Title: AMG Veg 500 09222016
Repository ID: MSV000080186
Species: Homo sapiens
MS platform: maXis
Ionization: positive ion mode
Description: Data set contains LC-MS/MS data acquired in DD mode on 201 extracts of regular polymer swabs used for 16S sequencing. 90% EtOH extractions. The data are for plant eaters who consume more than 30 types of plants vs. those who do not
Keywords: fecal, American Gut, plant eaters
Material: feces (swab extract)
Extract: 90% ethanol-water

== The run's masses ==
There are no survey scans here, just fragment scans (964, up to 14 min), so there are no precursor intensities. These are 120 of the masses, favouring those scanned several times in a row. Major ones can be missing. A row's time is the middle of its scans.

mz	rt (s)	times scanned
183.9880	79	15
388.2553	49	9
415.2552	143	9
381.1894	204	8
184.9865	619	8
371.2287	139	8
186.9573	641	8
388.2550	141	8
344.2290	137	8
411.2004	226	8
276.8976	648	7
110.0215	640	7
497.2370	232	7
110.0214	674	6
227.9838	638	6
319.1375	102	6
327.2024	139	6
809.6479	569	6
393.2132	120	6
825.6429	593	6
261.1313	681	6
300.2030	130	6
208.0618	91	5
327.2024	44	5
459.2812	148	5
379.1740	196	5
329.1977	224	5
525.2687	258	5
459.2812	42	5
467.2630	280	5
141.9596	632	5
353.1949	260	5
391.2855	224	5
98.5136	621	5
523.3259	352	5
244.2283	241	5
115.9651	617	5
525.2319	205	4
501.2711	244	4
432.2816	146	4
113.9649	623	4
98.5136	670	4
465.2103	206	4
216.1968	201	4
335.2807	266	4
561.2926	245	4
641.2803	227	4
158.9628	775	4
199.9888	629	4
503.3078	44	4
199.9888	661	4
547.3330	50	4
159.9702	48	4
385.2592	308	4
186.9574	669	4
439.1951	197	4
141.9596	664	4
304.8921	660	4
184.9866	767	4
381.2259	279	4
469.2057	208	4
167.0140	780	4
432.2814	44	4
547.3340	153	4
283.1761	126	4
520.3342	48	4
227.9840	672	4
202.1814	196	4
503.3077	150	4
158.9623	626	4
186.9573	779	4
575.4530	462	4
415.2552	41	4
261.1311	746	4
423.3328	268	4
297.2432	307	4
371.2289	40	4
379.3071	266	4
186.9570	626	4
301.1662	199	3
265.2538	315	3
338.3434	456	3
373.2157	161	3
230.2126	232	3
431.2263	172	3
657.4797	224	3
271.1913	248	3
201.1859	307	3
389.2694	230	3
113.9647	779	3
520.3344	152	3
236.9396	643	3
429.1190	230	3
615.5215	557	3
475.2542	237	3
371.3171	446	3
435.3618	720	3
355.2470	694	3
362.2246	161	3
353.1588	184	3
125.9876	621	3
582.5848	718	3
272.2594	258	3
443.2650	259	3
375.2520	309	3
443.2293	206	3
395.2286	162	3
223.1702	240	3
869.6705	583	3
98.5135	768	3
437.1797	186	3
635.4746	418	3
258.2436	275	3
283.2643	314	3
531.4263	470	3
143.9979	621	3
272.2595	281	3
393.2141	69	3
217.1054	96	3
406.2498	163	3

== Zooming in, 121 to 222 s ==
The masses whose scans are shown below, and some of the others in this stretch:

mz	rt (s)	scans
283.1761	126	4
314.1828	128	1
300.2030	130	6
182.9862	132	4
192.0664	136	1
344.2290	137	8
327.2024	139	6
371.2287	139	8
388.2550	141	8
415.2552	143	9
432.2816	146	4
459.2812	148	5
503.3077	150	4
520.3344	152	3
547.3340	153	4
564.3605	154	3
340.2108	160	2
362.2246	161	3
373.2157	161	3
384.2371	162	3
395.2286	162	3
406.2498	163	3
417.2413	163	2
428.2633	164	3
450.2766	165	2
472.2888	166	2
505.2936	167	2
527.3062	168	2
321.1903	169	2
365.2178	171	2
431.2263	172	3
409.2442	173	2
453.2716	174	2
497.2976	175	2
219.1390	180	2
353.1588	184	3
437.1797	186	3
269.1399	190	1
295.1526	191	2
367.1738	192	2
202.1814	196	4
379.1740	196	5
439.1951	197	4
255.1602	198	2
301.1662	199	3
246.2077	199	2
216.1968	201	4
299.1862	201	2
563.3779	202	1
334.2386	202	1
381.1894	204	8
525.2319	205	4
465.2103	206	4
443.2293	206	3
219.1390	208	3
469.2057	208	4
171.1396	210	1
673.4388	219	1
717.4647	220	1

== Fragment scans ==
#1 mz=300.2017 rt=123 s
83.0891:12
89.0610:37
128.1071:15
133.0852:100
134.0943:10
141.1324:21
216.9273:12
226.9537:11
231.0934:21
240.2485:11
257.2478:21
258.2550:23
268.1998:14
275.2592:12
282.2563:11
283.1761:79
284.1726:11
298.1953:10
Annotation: Tentative composition C12H30NO7+. This scan alone may not settle the call.

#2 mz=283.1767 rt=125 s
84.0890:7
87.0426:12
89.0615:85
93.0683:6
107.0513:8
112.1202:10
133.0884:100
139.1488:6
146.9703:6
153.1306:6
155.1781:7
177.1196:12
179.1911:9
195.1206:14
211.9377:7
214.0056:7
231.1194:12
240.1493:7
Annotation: The ion is C12H27O7+. This scan alone may not settle the call. Some main peaks are unassigned, so the spectrum may be mixed.

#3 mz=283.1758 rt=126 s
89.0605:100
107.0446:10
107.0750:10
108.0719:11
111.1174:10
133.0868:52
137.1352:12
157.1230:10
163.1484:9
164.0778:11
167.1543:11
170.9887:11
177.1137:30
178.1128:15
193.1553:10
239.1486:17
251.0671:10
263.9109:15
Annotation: Tentatively Hexaethylene glycol, OCCOCCOCCOCCOCCOCCO (C12H26O7, [M+H]+). Estimated probability 0.58. Likely class: Organooxygen compounds.
Possible structures for C12H26O7 [M+H]+ (probability): 58% Hexaethylene glycol, OCCOCCOCCOCCOCCOCCO; 42% none of these
Peak assignments: 89.0605 C4H9O2+; 111.1174 C8H15+; 133.0868 C6H13O3+; 157.1230 C9H17O2+; 177.1137 C8H17O4+

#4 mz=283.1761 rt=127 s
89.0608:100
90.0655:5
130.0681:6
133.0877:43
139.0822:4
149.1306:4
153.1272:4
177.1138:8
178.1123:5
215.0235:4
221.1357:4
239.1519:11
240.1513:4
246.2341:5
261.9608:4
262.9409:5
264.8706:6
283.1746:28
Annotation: Tentatively Hexaethylene glycol, OCCOCCOCCOCCOCCOCCO (C12H26O7, [M+H]+). This scan alone may not settle the call. Estimated probability 0.54.
Possible structures for C12H26O7 [M+H]+ (probability): 54% Hexaethylene glycol, OCCOCCOCCOCCOCCOCCO; 46% none of these
Peak assignments: 89.0608 C4H9O2+; 133.0877 C6H13O3+; 177.1138 C8H17O4+; 239.1519 C10H23O6+ loss of C2H4O; 283.1746 precursor

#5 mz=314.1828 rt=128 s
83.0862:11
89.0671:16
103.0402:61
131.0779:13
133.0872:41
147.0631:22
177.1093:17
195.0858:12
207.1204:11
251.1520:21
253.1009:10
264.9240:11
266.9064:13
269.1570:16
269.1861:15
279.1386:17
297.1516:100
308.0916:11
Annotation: Fragments with one fitting formula: 133.0872 C6H13O3+, 103.0402 C4H7O3+, 83.0862 C6H11+. Possible markers: 133.0872 (polyethylene glycol unit). Formula: undetermined. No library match.

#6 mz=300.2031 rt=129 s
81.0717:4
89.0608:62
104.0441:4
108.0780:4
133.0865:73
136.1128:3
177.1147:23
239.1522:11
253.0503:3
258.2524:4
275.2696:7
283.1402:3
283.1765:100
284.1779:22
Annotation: Elutes with scan 3, and the two masses fit one molecule, C12H26O7, as [M+H]+ there and [M+NH4]+ here. From this scan alone: Fragments with one fitting formula: 89.0608 C4H9O2+. Possible markers: 89.0608 (polyethylene glycol unit). Formula: undetermined. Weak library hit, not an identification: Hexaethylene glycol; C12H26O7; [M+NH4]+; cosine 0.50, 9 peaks.

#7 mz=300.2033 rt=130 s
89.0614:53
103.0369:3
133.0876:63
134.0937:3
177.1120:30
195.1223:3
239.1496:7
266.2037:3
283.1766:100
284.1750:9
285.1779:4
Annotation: Elutes with scan 3, and the two masses fit one molecule, C12H26O7, as [M+H]+ there and [M+NH4]+ here. That would make the ion C12H30NO7+.
Peak assignments: 89.0614 C4H9O2+; 133.0876 C6H13O3+; 239.1496 C10H23O6+ loss of C2H7NO; 283.1766 C12H27O7+ loss of NH3

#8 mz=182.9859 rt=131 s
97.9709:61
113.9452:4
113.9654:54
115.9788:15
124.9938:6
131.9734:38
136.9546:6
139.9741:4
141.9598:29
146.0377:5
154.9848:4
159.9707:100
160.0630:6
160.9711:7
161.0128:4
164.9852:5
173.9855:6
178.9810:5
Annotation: Likely inorganic or metal-containing ion. Estimated probability 0.80.

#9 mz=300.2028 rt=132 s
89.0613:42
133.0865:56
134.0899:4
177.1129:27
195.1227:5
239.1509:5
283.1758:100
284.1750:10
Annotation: Comes out with scan 3, and the two masses fit one molecule, C12H26O7, as [M+H]+ there and [M+NH4]+ here. [M+NH4]+ of C12H26O7, probably Hexaethylene glycol, OCCOCCOCCOCCOCCOCCO. Estimated probability 0.81. Likely class: Organooxygen compounds.
Possible structures for C12H26O7 [M+NH4]+ (probability): 81% Hexaethylene glycol, OCCOCCOCCOCCOCCOCCO; 19% none of these
Peak assignments: 89.0613 C4H9O2+; 133.0865 C6H13O3+; 239.1509 C10H23O6+ loss of C2H7NO; 283.1758 C12H27O7+ loss of NH3

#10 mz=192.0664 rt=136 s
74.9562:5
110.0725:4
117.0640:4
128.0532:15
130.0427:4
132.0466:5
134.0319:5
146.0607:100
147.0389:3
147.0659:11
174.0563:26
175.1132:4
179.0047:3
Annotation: Neutral losses: H2O to 174.0563. Candidate ion formulas, none certain: C10H10NO3+, score 0.93. Top candidate: [M+H]+ of C10H9NO3. Assuming C10H10NO3+: assigned ions: 174.0563 C10H8NO2+, 146.0607 C9H8NO+. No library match.

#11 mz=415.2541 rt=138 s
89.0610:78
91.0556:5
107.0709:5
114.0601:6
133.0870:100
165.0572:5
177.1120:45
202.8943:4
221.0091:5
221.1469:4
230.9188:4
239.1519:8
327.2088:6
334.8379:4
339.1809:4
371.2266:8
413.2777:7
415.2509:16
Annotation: [M+H]+ of C18H38O10, probably Nonaethylene glycol, OCCOCCOCCOCCOCCOCCOCCOCCOCCO. This scan alone may not settle the call. Estimated probability 0.90.
Possible structures for C18H38O10 [M+H]+ (probability): 90% Nonaethylene glycol, OCCOCCOCCOCCOCCOCCOCCOCCOCCO; 10% none of these
Peak assignments: 89.0610 C4H9O2+; 91.0556 C7H7+; 107.0709 C4H11O3+; 133.0870 C6H13O3+; 239.1519 C10H23O6+

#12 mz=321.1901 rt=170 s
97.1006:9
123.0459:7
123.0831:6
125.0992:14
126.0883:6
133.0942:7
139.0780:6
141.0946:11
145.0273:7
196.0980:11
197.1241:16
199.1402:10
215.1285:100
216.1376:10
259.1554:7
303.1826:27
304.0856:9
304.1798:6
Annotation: Likely formula C15H28O7 ([M+H]+, ion C15H29O7+). This scan alone may not settle the call. Estimated probability 0.70.
Possible structures for C15H28O7 [M+H]+ (probability): 8% O=C(O)CCCCCCCC(=O)OCCOCCOCCO (in silico); 5% O=C(CCCCCCCC(=O)OCCOCCO)OCCO (in silico); 87% none of these
Peak assignments: 123.0459 C7H7O2+; 215.1285 C11H19O4+; 259.1554 C13H23O5+ loss of C2H6O2; 303.1826 C15H27O6+ loss of H2O

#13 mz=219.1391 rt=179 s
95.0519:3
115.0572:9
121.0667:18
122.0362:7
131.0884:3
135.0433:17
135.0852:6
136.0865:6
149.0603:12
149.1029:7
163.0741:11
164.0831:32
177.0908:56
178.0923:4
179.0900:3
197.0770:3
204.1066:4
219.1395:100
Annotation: Tentative composition C14H19O2+. The call may need more than this one scan.

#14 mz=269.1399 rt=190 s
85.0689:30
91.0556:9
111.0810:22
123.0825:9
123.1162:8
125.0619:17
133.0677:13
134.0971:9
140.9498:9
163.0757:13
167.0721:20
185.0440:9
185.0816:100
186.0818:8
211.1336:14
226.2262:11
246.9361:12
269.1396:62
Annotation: Fragments with one fitting formula: 134.0971 C9H12N+, 91.0556 C7H7+. Formula: undetermined. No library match.

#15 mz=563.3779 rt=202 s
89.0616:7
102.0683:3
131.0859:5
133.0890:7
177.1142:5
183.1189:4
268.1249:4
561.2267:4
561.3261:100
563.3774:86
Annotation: Tentative composition C27H56NaO10+. Another ion of the same compound would help confirm this.

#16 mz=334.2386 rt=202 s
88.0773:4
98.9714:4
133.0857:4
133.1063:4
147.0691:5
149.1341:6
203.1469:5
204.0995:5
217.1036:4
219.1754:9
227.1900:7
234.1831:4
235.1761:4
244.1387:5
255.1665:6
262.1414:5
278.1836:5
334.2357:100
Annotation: Fragments with one fitting formula: 149.1341 C11H17+. Formula: undetermined. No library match.

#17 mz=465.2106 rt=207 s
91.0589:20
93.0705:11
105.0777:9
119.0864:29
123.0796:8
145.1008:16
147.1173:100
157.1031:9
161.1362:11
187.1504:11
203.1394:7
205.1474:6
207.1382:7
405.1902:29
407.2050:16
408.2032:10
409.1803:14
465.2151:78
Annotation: Likely formula C22H34O9 ([M+Na]+, ion C22H34NaO9+). This scan alone may not settle the call. Estimated probability 0.87.
Peak assignments: 93.0705 C7H9+; 119.0864 C9H11+; 123.0796 C6H12NaO+; 147.1173 C11H15+; 157.1031 C12H13+; 187.1504 C14H19+; 207.1382 C11H20NaO2+; 405.1902 C20H30NaO7+ loss of C2H4O2; 407.2050 C20H32NaO7+ loss of C2H2O2; 465.2151 precursor

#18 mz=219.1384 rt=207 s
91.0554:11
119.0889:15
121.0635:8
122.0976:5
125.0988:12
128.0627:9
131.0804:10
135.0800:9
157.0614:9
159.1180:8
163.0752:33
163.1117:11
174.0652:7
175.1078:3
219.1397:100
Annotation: Tentative composition C14H19O2+. Another ion of the same compound would help confirm this.

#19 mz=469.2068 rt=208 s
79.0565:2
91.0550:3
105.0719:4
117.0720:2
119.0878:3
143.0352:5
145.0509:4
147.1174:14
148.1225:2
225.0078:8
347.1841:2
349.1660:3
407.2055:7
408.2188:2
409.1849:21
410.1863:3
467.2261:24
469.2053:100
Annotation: Fragments with one fitting formula: 147.1174 C11H15+, 91.0550 C7H7+. Formula: undetermined. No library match.

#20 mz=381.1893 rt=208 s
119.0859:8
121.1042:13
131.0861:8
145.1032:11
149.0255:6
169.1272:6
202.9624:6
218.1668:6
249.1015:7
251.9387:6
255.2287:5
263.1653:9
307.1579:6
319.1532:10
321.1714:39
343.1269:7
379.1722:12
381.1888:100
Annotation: Tentative composition C18H30NaO7+. This scan alone may not settle the call.

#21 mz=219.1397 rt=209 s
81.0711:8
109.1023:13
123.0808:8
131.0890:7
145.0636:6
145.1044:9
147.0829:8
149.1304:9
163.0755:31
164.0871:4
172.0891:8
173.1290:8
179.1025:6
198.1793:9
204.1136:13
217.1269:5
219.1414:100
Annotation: Fragments with one fitting formula: 109.1023 C8H13+, 81.0711 C6H9+. Formula: undetermined. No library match.

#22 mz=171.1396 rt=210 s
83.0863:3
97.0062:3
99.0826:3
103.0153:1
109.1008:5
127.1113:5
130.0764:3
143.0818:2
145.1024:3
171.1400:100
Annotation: Fragments with one fitting formula: 83.0863 C6H11+. Formula: undetermined. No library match.

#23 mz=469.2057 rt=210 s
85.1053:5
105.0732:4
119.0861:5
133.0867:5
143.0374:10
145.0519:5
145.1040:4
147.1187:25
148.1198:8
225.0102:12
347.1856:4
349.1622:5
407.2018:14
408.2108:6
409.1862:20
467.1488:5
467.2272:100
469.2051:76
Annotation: Neutral losses: C2H4O2 to 409.1862. Fragments with one fitting formula: 147.1187 C11H15+. Formula: undetermined. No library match.

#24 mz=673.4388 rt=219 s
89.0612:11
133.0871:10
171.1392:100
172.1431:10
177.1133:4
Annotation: Tentatively CCCCCCCC(=O)OCCOCCOCCOCCOCCOCCOCCOCCOCCOCCOCCOCCO (C32H64O14, [M+H]+). Estimated probability 0.69. Likely class: Fatty Acyls.
Possible structures for C32H64O14 [M+H]+ (probability): 69% CCCCCCCC(=O)OCCOCCOCCOCCOCCOCCOCCOCCOCCOCCOCCOCCO; 8% CCCCC(CC)C(=O)OCCOCCOCCOCCOCCOCCOCCOCCOCCOCCOCCOCCO; 23% none of these
Peak assignments: 89.0612 C4H9O2+; 133.0871 C6H13O3+; 171.1392 C10H19O2+; 177.1133 C8H17O4+

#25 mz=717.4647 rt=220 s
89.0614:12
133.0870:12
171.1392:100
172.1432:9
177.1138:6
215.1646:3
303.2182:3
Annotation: [M+H]+ of C34H68O15, probably CCCCCCCC(=O)OCCOCCOCCOCCOCCOCCOCCOCCOCCOCCOCCOCCOCCO. Estimated probability 0.75.
Possible structures for C34H68O15 [M+H]+ (probability): 75% CCCCCCCC(=O)OCCOCCOCCOCCOCCOCCOCCOCCOCCOCCOCCOCCOCCO; 25% none of these
Peak assignments: 133.0870 C6H13O3+; 171.1392 C10H19O2+; 177.1138 C8H17O4+

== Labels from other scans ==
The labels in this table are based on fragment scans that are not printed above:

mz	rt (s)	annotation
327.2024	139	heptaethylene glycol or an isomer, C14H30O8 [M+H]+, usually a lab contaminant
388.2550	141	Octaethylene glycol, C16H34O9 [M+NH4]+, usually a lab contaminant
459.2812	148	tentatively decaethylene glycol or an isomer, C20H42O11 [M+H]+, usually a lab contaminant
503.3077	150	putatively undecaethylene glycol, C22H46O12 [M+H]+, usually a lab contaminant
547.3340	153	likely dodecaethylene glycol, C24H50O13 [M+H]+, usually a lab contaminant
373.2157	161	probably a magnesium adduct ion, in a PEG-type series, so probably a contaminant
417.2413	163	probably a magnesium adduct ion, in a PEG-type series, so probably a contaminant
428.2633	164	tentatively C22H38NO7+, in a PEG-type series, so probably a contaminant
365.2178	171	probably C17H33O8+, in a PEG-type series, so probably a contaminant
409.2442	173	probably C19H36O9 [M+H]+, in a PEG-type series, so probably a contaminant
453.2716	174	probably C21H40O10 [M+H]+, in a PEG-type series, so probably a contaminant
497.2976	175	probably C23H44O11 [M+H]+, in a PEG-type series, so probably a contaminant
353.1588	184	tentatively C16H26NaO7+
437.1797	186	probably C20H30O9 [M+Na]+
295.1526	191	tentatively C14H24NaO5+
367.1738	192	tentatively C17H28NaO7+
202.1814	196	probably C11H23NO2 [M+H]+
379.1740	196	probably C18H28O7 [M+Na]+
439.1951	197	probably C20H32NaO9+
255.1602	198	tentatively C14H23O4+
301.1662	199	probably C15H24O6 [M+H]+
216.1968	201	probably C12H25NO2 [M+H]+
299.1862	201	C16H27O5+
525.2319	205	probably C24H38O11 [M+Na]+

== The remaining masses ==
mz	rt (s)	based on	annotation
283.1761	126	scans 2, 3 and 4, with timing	probably [M+H]+ of the molecule that gives 300.2030 (likely Hexaethylene glycol), usually a lab contaminant
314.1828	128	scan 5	unknown
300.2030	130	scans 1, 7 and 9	likely Hexaethylene glycol, C12H26O7 [M+NH4]+, usually a lab contaminant
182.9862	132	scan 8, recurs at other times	probably an inorganic or metal-containing ion (perhaps background, or a peak's tail)
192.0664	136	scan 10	unknown
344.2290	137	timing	probably [M+NH4]+ of the molecule that gives 327.2024 (heptaethylene glycol or an isomer), usually a lab contaminant
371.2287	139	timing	probably [M+H]+ of the molecule that gives 388.2550 (Octaethylene glycol), usually a lab contaminant
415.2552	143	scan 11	likely Nonaethylene glycol, C18H38O10 [M+H]+, usually a lab contaminant
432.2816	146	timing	probably [M+NH4]+ of the molecule that gives 415.2552 (likely Nonaethylene glycol), usually a lab contaminant
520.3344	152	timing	probably [M+NH4]+ of the molecule that gives 503.3077 (putatively undecaethylene glycol), usually a lab contaminant
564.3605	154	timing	probably [M+NH4]+ of the molecule that gives 547.3340 (likely dodecaethylene glycol), usually a lab contaminant
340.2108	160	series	likely an ethoxylated polymer, in a series 44.026 Da apart in neutral mass
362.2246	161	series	likely an ethoxylated polymer, in a series 44.026 Da apart in neutral mass
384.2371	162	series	likely an ethoxylated polymer, in a series 44.026 Da apart in neutral mass
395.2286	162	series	likely an ethoxylated polymer, in a series 44.026 Da apart in neutral mass
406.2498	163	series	likely an ethoxylated polymer, in a series 44.026 Da apart in neutral mass
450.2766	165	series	likely an ethoxylated polymer, in a series 44.026 Da apart in neutral mass
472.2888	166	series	likely an ethoxylated polymer, in a series 44.026 Da apart in neutral mass
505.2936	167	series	likely an ethoxylated polymer, in a series 44.026 Da apart in neutral mass
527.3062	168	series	likely an ethoxylated polymer, in a series 44.026 Da apart in neutral mass
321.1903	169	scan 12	probably C15H28O7 [M+H]+, in a PEG-type series, so probably a contaminant
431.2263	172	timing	probably [M+Na]+ of the molecule that gives 409.2442 (C19H36O9), in a PEG-type series, so probably a contaminant
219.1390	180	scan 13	tentatively C14H19O2+
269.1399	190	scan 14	unknown
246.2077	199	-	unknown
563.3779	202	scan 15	tentatively C27H56NaO10+
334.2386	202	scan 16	unknown
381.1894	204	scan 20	tentatively C18H30NaO7+
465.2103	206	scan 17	probably C22H34O9 [M+Na]+
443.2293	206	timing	probably [M+H]+ of the molecule that gives 465.2103 (C22H34O9)
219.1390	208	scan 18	tentatively C14H19O2+
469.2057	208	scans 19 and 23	unknown
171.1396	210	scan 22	unknown
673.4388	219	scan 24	tentatively CCCCCCCC(=O)OCCOCCOCCOCCOCCOCCOCCOCCOCCOCCOCCOCCO, C32H64O14 [M+H]+, usually a lab contaminant
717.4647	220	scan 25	likely CCCCCCCC(=O)OCCOCCOCCOCCOCCOCCOCCOCCOCCOCCOCCOCCOCCO, C34H68O15 [M+H]+, usually a lab contaminant

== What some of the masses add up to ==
- At 130 s, 2 masses probably come from one molecule, likely Hexaethylene glycol (C12H26O7), usually a lab contaminant: 300.2030 [M+NH4]+ and 283.1761 [M+H]+.
- At 139 s, 2 masses probably come from one molecule, heptaethylene glycol or an isomer (C14H30O8), usually a lab contaminant: 327.2024 [M+H]+ and 344.2290 [M+NH4]+.
- At 141 s, 2 masses probably come from one molecule, Octaethylene glycol (C16H34O9), usually a lab contaminant: 388.2550 [M+NH4]+ and 371.2287 [M+H]+.
- At 143 s, 2 masses probably come from one molecule, likely Nonaethylene glycol (C18H38O10), usually a lab contaminant: 415.2552 [M+H]+ and 432.2816 [M+NH4]+.
- At 150 s, 2 masses probably come from one molecule, putatively undecaethylene glycol (C22H46O12), usually a lab contaminant: 503.3077 [M+H]+ and 520.3344 [M+NH4]+.
- At 153 s, 2 masses probably come from one molecule, likely dodecaethylene glycol (C24H50O13), usually a lab contaminant: 547.3340 [M+H]+ and 564.3605 [M+NH4]+.
- At 173 s, 2 masses probably come from one molecule, C19H36O9, in a PEG-type series, so probably a contaminant: 409.2442 [M+H]+ and 431.2263 [M+Na]+.
- At 206 s, 2 masses probably come from one molecule, C22H34O9: 465.2103 [M+Na]+ and 443.2293 [M+H]+.